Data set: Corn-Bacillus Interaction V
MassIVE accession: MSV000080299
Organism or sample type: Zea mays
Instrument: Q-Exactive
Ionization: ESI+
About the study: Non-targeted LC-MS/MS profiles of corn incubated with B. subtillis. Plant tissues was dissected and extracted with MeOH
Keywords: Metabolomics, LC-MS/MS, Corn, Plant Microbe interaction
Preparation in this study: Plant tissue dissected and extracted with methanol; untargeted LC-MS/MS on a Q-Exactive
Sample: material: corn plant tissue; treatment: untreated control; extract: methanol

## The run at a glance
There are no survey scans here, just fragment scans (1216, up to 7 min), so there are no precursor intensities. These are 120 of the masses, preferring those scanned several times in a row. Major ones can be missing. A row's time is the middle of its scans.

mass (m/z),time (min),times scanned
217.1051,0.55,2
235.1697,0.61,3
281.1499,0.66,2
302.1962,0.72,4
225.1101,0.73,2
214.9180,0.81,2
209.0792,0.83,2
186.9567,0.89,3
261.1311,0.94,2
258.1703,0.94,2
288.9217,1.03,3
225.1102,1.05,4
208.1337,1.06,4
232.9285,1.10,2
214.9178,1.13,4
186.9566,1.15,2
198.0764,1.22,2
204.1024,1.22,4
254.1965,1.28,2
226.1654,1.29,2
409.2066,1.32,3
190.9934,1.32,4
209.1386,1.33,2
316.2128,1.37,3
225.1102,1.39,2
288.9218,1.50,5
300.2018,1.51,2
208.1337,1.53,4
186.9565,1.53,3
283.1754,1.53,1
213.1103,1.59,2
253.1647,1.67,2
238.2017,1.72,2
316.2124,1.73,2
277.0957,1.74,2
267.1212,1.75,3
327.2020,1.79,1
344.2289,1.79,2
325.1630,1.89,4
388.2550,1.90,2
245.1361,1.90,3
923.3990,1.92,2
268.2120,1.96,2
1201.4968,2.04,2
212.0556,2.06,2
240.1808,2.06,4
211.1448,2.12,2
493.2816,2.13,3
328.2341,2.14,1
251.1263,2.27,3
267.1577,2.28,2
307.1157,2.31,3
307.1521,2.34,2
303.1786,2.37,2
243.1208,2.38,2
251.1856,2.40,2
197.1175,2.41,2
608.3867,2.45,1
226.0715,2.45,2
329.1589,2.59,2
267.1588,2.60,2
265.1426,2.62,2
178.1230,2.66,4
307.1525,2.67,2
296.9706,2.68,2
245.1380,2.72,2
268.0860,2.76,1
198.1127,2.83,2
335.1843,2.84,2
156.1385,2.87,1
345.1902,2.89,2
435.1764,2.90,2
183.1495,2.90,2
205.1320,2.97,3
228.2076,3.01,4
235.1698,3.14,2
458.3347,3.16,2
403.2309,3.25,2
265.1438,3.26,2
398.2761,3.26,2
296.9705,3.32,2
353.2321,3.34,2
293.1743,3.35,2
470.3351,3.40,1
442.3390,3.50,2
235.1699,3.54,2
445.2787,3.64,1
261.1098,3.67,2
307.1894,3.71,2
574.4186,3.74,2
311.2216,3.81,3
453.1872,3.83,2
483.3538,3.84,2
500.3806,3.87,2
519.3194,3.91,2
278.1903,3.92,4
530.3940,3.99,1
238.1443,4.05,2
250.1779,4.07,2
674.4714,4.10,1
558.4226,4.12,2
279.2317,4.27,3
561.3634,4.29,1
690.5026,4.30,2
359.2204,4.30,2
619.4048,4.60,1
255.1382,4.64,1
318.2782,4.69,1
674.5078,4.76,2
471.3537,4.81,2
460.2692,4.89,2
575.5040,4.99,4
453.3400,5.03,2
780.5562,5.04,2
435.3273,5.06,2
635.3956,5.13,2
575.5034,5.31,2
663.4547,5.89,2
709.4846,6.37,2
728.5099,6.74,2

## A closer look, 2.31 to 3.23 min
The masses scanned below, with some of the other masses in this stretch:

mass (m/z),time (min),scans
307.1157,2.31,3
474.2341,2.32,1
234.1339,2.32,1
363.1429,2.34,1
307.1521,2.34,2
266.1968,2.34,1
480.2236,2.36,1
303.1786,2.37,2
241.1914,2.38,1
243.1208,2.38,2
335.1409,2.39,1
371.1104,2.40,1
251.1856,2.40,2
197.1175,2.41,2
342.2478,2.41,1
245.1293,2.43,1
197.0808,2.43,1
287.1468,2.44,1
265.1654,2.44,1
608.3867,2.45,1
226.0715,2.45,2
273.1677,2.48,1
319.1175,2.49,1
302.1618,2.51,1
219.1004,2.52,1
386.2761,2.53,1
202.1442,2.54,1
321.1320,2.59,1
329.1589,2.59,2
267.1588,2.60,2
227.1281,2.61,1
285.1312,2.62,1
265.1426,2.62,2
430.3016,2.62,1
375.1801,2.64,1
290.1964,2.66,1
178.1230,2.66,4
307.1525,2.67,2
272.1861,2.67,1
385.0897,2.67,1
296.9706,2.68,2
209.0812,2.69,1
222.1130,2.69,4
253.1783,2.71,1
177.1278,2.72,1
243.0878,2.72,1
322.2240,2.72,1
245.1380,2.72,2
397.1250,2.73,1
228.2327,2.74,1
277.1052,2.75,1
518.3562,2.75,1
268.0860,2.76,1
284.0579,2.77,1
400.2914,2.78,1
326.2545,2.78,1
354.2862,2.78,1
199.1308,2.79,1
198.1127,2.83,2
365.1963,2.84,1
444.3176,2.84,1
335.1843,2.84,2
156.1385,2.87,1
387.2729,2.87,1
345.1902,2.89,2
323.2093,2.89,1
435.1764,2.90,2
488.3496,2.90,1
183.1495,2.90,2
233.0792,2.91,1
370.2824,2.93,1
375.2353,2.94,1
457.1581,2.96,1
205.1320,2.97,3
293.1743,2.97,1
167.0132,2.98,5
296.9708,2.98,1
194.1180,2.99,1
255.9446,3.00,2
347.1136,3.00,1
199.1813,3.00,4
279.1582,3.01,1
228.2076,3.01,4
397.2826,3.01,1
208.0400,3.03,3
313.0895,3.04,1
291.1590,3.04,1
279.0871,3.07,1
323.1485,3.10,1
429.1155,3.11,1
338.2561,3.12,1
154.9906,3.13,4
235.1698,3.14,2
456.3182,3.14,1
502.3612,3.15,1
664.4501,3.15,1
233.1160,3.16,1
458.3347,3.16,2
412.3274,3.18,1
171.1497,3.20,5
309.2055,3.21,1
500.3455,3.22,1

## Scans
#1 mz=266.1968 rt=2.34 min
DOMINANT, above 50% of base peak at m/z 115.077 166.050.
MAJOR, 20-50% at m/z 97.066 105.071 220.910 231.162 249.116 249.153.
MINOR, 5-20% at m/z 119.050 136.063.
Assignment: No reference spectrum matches. No formula scored well.

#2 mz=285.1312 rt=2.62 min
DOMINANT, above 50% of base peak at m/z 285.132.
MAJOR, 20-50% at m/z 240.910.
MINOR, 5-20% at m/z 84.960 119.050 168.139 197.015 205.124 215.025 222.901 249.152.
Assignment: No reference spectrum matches. No formula scored well.

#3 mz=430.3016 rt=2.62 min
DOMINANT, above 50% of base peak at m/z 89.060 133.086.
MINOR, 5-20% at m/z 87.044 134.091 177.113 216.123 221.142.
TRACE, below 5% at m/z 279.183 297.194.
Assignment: Tentative composition C19H44NO9+.

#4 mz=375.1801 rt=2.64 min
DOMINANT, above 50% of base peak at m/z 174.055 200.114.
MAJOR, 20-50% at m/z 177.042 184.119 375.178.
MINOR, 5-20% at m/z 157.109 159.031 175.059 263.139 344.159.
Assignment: Tentative composition C17H23N6O4+.

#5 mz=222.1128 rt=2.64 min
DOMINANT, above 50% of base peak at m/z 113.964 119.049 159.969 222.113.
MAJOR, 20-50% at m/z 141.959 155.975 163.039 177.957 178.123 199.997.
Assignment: Ion formula C12H16NO3+; adduct and structure open. A better scan would help confirm this. Much of the strong signal is not assigned to this ion.

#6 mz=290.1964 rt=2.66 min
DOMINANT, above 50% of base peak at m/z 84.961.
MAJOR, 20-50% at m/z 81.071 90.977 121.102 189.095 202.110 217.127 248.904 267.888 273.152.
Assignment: Tentative composition C14H28NO5+. A better scan would help confirm this. Much of the strong signal is not assigned to this ion.

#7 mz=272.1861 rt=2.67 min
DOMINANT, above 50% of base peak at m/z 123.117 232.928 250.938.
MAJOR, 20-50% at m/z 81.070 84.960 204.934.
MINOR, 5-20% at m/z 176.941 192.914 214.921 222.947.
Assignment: Tentative composition C14H26NO4+. Another ion of the same compound would help confirm this. Much of the strong signal is not assigned to this ion.

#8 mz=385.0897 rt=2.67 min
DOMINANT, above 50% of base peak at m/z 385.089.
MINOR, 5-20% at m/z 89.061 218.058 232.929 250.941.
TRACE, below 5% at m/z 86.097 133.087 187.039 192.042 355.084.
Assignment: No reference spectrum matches. No formula scored well. Small ions: 133.087 C6H13O3+, 89.061 C4H9O2+, 86.097 C5H12N+.

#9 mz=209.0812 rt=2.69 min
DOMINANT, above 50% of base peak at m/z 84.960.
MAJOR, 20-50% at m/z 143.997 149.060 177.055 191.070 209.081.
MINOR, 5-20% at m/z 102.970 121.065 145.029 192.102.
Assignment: Ion formula C11H13O4+; adduct and structure open. A better scan would help confirm this. Much of the strong signal is not assigned to this ion.

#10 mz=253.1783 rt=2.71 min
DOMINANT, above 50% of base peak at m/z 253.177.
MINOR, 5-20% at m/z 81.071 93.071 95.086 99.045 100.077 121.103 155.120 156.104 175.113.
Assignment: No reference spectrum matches. No formula scored well.

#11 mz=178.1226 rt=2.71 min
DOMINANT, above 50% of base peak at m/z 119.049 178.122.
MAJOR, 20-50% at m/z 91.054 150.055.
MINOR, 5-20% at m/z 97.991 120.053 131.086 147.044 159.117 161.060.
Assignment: Ion formula C11H16NO+; adduct and structure open.

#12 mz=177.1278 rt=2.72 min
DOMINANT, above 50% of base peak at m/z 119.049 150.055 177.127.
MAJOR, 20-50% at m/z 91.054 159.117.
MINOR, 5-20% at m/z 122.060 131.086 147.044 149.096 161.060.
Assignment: Likely formula C12H16O ([M+H]+, ion C12H17O+).

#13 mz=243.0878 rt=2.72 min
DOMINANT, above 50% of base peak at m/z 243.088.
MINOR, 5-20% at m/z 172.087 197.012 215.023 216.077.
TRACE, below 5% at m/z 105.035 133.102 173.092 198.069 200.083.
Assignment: Tentative composition C12H11N4O2+. A better scan would help confirm this.

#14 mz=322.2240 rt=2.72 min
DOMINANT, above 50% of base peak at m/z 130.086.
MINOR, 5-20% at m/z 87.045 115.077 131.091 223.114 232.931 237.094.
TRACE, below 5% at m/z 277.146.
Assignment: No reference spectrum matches. Formula candidates: C15H32NO6+ 0.13. Small ions: 87.045 C4H7O2+.

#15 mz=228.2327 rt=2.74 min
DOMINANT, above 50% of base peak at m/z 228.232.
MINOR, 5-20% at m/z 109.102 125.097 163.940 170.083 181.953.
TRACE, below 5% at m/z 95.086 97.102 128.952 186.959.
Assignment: Likely inorganic or metal-containing ion. A better scan would help confirm this.

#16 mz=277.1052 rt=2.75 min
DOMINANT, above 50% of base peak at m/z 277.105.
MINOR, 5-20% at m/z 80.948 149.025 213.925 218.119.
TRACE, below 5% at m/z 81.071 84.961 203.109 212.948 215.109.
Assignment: Tentative composition C13H18NaO5+. Another ion of the same compound would help confirm this.

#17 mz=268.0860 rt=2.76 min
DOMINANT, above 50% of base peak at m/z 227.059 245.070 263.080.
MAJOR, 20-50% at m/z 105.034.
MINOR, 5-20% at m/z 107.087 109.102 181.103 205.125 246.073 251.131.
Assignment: Likely metal adduct ion.

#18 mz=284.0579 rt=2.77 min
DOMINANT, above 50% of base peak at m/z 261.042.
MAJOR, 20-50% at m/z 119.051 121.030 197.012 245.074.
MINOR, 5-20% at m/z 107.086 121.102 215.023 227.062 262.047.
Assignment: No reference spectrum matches. No formula scored well. Small ions: 107.086 C8H11+.

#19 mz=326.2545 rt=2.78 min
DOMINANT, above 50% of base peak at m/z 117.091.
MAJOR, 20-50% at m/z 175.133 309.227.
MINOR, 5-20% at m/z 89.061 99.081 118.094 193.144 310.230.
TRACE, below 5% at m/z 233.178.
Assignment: Tentatively PPG (5), CC(O)COC(C)COC(C)COC(C)COC(C)CO or a related isomer (C15H32O6, [M+NH4]+).
Candidates for C15H32O6 [M+NH4]+, with the chance of each:
  PPG (5), CC(O)COC(C)COC(C)COC(C)COC(C)CO: 33%
  OCCCOCCCOCCCOCCCOCCCO: 22%
  CC(O)COCC(C)OCC(C)OCC(C)OCC(C)O (in silico): 6%
  CC(O)COC(C)COCC(C)OCC(C)OCC(C)O: 4%
  CC(O)COCC(C)OC(C)COCC(C)OC(C)CO: 3%
  not listed: 32%

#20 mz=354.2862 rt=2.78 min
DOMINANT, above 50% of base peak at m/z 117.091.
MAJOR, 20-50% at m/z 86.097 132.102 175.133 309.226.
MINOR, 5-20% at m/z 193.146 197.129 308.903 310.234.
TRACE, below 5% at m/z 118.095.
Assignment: Tentative composition C17H40NO6+. A better scan would help confirm this.

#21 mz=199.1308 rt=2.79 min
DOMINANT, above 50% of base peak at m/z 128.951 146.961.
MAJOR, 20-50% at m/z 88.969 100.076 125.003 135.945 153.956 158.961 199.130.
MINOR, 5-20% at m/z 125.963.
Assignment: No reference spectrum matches. No formula scored well.

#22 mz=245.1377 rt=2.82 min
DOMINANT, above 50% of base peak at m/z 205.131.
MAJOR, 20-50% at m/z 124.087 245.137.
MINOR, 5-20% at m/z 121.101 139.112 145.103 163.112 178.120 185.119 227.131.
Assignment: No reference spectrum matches. No formula scored well. Small ions: 139.112 C9H15O+, 124.087 C6H10N3+, 121.101 C9H13+.

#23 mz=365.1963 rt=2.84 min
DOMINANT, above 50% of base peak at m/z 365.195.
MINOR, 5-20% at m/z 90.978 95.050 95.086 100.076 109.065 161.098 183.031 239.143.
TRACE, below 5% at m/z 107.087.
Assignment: Ion formula C20H29O6+; adduct and structure open. A better scan would help confirm this.

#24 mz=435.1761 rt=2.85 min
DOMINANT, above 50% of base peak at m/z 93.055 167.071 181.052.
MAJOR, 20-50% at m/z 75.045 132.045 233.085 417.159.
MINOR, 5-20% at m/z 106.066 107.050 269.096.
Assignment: Likely formula C21H26N2O8 ([M+H]+, ion C21H27N2O8+). Likely class: Benzene and substituted derivatives. A better scan would help confirm this.
Candidates for C21H26N2O8 [M+H]+, with the chance of each:
  O=C(Nc1ccc(Cc2ccc(NC(=O)OCC(O)CO)cc2)cc1)OCC(O)CO (in silico): 15%
  not listed: 85%

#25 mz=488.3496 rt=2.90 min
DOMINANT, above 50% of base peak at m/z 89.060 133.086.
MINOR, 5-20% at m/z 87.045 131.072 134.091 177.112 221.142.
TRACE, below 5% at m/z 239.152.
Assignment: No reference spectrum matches. No formula scored well. Small ions: 89.060 C4H9O2+, 87.045 C4H7O2+.

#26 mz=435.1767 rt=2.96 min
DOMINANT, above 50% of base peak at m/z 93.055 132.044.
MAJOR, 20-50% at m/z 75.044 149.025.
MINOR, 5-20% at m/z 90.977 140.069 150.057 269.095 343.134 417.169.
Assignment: Likely formula C21H26N2O8 ([M+H]+, ion C21H27N2O8+).
Candidates for C21H26N2O8 [M+H]+, with the chance of each:
  O=C(Nc1ccc(Cc2ccc(NC(=O)OCC(O)CO)cc2)cc1)OCC(O)CO (in silico): 20%
  O=C(Nc1ccc(Cc2ccc(NC(=O)OC(CO)CO)cc2)cc1)OC(CO)CO: 3%
  not listed: 77%

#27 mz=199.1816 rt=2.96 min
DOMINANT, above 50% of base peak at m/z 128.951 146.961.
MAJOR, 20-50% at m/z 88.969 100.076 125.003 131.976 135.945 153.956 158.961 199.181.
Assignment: Tentative composition C11H23N2O+. This spectrum alone may not be enough to confirm it. Much of the strong signal is not assigned to this ion.

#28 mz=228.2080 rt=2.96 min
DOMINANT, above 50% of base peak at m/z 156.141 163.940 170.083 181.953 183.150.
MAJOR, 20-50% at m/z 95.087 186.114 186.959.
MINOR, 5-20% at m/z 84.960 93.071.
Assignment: Tentative composition C12H26N3O+. A better scan would help confirm this.

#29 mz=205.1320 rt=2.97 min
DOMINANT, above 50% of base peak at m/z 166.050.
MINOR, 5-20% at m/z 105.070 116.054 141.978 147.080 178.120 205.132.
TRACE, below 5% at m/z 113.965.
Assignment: Tentative composition C10H18N2NaO+. A better scan would help confirm this. Much of the strong signal is not assigned to this ion.

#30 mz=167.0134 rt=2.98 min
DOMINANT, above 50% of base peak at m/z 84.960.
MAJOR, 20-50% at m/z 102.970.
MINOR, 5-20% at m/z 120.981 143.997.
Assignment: Likely inorganic or metal-containing ion.

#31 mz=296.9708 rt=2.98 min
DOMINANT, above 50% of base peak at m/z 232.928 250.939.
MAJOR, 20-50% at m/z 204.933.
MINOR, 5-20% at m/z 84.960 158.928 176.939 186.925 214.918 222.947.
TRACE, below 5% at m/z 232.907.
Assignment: Likely inorganic or metal-containing ion.

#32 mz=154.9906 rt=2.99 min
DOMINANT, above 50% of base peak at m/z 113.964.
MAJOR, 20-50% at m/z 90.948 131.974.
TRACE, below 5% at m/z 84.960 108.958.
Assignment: Likely inorganic or metal-containing ion.

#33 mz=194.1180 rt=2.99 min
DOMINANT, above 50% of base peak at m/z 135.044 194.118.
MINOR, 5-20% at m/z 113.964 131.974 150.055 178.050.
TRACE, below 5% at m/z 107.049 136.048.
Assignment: Likely formula C11H15NO2 ([M+H]+, ion C11H16NO2+).

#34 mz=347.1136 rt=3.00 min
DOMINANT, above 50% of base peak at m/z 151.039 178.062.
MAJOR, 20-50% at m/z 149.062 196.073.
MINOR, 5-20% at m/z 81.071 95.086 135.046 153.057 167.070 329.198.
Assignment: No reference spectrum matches. No formula scored well. Small ions: 95.086 C7H11+, 81.071 C6H9+.

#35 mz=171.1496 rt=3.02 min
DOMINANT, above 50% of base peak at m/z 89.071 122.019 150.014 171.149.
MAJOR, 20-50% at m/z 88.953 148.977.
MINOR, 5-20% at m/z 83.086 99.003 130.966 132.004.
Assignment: Tentative composition C9H19N2O+. This spectrum alone may not be enough to confirm it. Much of the strong signal is not assigned to this ion.

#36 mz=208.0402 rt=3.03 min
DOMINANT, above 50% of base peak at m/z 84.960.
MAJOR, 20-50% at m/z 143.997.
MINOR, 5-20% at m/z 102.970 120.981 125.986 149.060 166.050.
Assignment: Reads as calcium adduct ion (CaC7H10N3O2+).

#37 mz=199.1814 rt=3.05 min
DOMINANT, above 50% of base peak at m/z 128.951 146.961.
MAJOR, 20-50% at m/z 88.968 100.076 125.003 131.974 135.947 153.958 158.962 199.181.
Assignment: Tentative composition C11H23N2O+. This spectrum alone may not be enough to confirm it. Much of the strong signal is not assigned to this ion.

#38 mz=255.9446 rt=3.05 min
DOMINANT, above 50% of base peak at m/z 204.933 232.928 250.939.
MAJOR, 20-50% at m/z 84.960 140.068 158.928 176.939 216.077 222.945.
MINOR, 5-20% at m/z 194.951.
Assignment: Likely inorganic or metal-containing ion.

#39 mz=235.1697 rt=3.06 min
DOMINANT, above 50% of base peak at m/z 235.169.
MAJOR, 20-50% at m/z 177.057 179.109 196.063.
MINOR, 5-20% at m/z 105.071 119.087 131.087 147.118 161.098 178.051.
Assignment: Likely formula C15H22O2 ([M+H]+, ion C15H23O2+).

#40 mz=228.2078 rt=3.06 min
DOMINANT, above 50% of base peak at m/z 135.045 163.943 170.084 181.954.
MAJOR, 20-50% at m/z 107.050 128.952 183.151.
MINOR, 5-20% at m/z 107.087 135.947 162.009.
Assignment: Tentative composition C12H26N3O+. A better scan would help confirm this.

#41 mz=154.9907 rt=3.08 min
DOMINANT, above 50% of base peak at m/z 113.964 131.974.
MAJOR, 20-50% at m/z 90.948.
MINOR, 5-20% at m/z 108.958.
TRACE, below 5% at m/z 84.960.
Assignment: Likely inorganic or metal-containing ion.

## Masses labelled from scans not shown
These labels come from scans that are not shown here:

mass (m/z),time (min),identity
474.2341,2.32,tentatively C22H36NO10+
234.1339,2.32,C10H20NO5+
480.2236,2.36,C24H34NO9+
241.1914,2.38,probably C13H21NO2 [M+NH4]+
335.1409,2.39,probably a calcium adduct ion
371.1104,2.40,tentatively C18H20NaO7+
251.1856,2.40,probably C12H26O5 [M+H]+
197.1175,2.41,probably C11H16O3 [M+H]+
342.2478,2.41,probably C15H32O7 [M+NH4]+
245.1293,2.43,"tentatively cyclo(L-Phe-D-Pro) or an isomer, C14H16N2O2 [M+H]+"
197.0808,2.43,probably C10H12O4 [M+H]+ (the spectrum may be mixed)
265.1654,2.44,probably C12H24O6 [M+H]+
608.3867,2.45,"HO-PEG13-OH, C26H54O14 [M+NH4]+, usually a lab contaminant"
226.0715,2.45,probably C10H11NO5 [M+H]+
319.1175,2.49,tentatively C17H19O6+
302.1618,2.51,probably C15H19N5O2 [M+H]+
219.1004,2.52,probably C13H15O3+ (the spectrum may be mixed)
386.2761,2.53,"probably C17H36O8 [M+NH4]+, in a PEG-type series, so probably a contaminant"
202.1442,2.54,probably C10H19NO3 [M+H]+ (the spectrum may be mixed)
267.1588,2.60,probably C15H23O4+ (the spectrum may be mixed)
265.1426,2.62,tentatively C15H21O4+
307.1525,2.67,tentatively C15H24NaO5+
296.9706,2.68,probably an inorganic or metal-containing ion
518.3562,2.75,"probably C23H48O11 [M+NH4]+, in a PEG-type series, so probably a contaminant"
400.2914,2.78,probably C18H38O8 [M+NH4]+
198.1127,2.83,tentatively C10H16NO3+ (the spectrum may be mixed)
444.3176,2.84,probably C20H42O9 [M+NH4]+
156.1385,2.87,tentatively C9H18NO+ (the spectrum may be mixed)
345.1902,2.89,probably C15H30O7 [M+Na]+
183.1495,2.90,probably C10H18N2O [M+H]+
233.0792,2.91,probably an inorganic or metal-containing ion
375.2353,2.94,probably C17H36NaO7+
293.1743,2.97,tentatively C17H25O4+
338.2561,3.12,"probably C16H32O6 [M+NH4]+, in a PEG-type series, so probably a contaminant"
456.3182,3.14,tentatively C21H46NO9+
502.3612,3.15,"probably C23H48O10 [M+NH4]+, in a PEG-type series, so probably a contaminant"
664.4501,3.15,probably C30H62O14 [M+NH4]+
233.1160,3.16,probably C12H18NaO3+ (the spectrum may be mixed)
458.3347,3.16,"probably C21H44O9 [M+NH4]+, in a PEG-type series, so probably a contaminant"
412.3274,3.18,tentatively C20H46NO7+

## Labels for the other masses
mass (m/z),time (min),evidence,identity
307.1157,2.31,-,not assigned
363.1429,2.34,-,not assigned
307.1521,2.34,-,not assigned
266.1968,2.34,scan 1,not assigned
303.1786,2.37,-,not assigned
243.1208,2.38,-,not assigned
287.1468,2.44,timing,probably [M+Na]+ of the molecule that gives 265.1654 (C12H24O6)
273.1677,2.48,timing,probably [M+Na]+ of the molecule that gives 251.1856 (C12H26O5)
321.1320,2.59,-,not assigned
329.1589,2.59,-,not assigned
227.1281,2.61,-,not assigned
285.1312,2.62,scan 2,not assigned
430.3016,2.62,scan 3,"tentatively C19H44NO9+, in a PEG-type series, so probably a contaminant"
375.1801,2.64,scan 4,tentatively C17H23N6O4+
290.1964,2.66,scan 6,tentatively C14H28NO5+ (the spectrum may be mixed)
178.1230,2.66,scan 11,probably C11H16NO+
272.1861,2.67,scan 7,tentatively C14H26NO4+ (the spectrum may be mixed)
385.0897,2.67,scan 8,not assigned
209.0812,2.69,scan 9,probably C11H13O4+ (the spectrum may be mixed)
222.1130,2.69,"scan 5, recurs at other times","probably C12H16NO3+ (the spectrum may be mixed) (perhaps background, or a peak's tail)"
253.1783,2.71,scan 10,not assigned
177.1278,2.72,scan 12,probably C12H16O [M+H]+
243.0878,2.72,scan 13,tentatively C12H11N4O2+
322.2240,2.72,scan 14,not assigned
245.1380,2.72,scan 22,not assigned
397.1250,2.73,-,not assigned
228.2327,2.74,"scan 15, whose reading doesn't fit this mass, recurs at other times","not assigned (perhaps background, or a peak's tail)"
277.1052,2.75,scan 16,tentatively C13H18NaO5+
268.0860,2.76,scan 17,probably a metal adduct ion
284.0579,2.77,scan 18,not assigned
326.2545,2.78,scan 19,"tentatively PPG (5) or an isomer, C15H32O6 [M+NH4]+, usually a lab contaminant"
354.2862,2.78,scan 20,tentatively C17H40NO6+
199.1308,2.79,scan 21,not assigned
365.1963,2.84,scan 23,probably C20H29O6+
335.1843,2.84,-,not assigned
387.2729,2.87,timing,probably [2M+Na]+ of the molecule that gives 183.1495 (C10H18N2O)
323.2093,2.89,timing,probably [M+H]+ of the molecule that gives 345.1902 (C15H30O7)
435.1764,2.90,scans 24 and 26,probably C21H26N2O8 [M+H]+
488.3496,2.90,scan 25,not assigned
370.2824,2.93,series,"likely an ethoxylated polymer, in a series with steps of C2H4O"
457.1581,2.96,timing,probably [M+Na]+ of the molecule that gives 435.1764 (C21H26N2O8)
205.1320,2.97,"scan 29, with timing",probably [M+Na]+ of the molecule that gives 183.1495 (C10H18N2O)
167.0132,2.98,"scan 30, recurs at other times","probably an inorganic or metal-containing ion (perhaps background, or a peak's tail)"
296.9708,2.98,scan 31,probably an inorganic or metal-containing ion
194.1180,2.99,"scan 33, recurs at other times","probably C11H15NO2 [M+H]+ (perhaps background, or a peak's tail)"
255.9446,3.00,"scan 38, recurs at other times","probably an inorganic or metal-containing ion (perhaps background, or a peak's tail)"
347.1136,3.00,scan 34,not assigned
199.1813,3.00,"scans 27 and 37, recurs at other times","tentatively C11H23N2O+ (the spectrum may be mixed) (perhaps background, or a peak's tail)"
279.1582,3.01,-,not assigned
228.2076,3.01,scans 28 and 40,tentatively C12H26N3O+
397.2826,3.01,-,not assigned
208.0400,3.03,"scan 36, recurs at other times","probably a calcium adduct ion (perhaps background, or a peak's tail)"
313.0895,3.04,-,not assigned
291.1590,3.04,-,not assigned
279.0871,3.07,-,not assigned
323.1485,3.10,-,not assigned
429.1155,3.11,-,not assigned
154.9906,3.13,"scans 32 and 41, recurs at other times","probably an inorganic or metal-containing ion (perhaps background, or a peak's tail)"
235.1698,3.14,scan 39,probably C15H22O2 [M+H]+
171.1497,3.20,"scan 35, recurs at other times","tentatively C9H19N2O+ (the spectrum may be mixed) (perhaps background, or a peak's tail)"
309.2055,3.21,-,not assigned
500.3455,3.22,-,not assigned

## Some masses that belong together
- At 2.40 min, 2 masses probably come from one molecule, C12H26O5: 251.1856 [M+H]+ and 273.1677 [M+Na]+.
- At 2.44 min, 2 masses probably come from one molecule, C12H24O6: 265.1654 [M+H]+ and 287.1468 [M+Na]+.
- At 2.89 min, 2 masses probably come from one molecule, C15H30O7: 345.1902 [M+Na]+ and 323.2093 [M+H]+.
- At 2.90 min, 2 masses probably come from one molecule, C21H26N2O8: 435.1764 [M+H]+ and 457.1581 [M+Na]+.
- At 2.90 min, 3 masses probably come from one molecule, C10H18N2O: 183.1495 [M+H]+, 205.1320 [M+Na]+ and 387.2729 [2M+Na]+.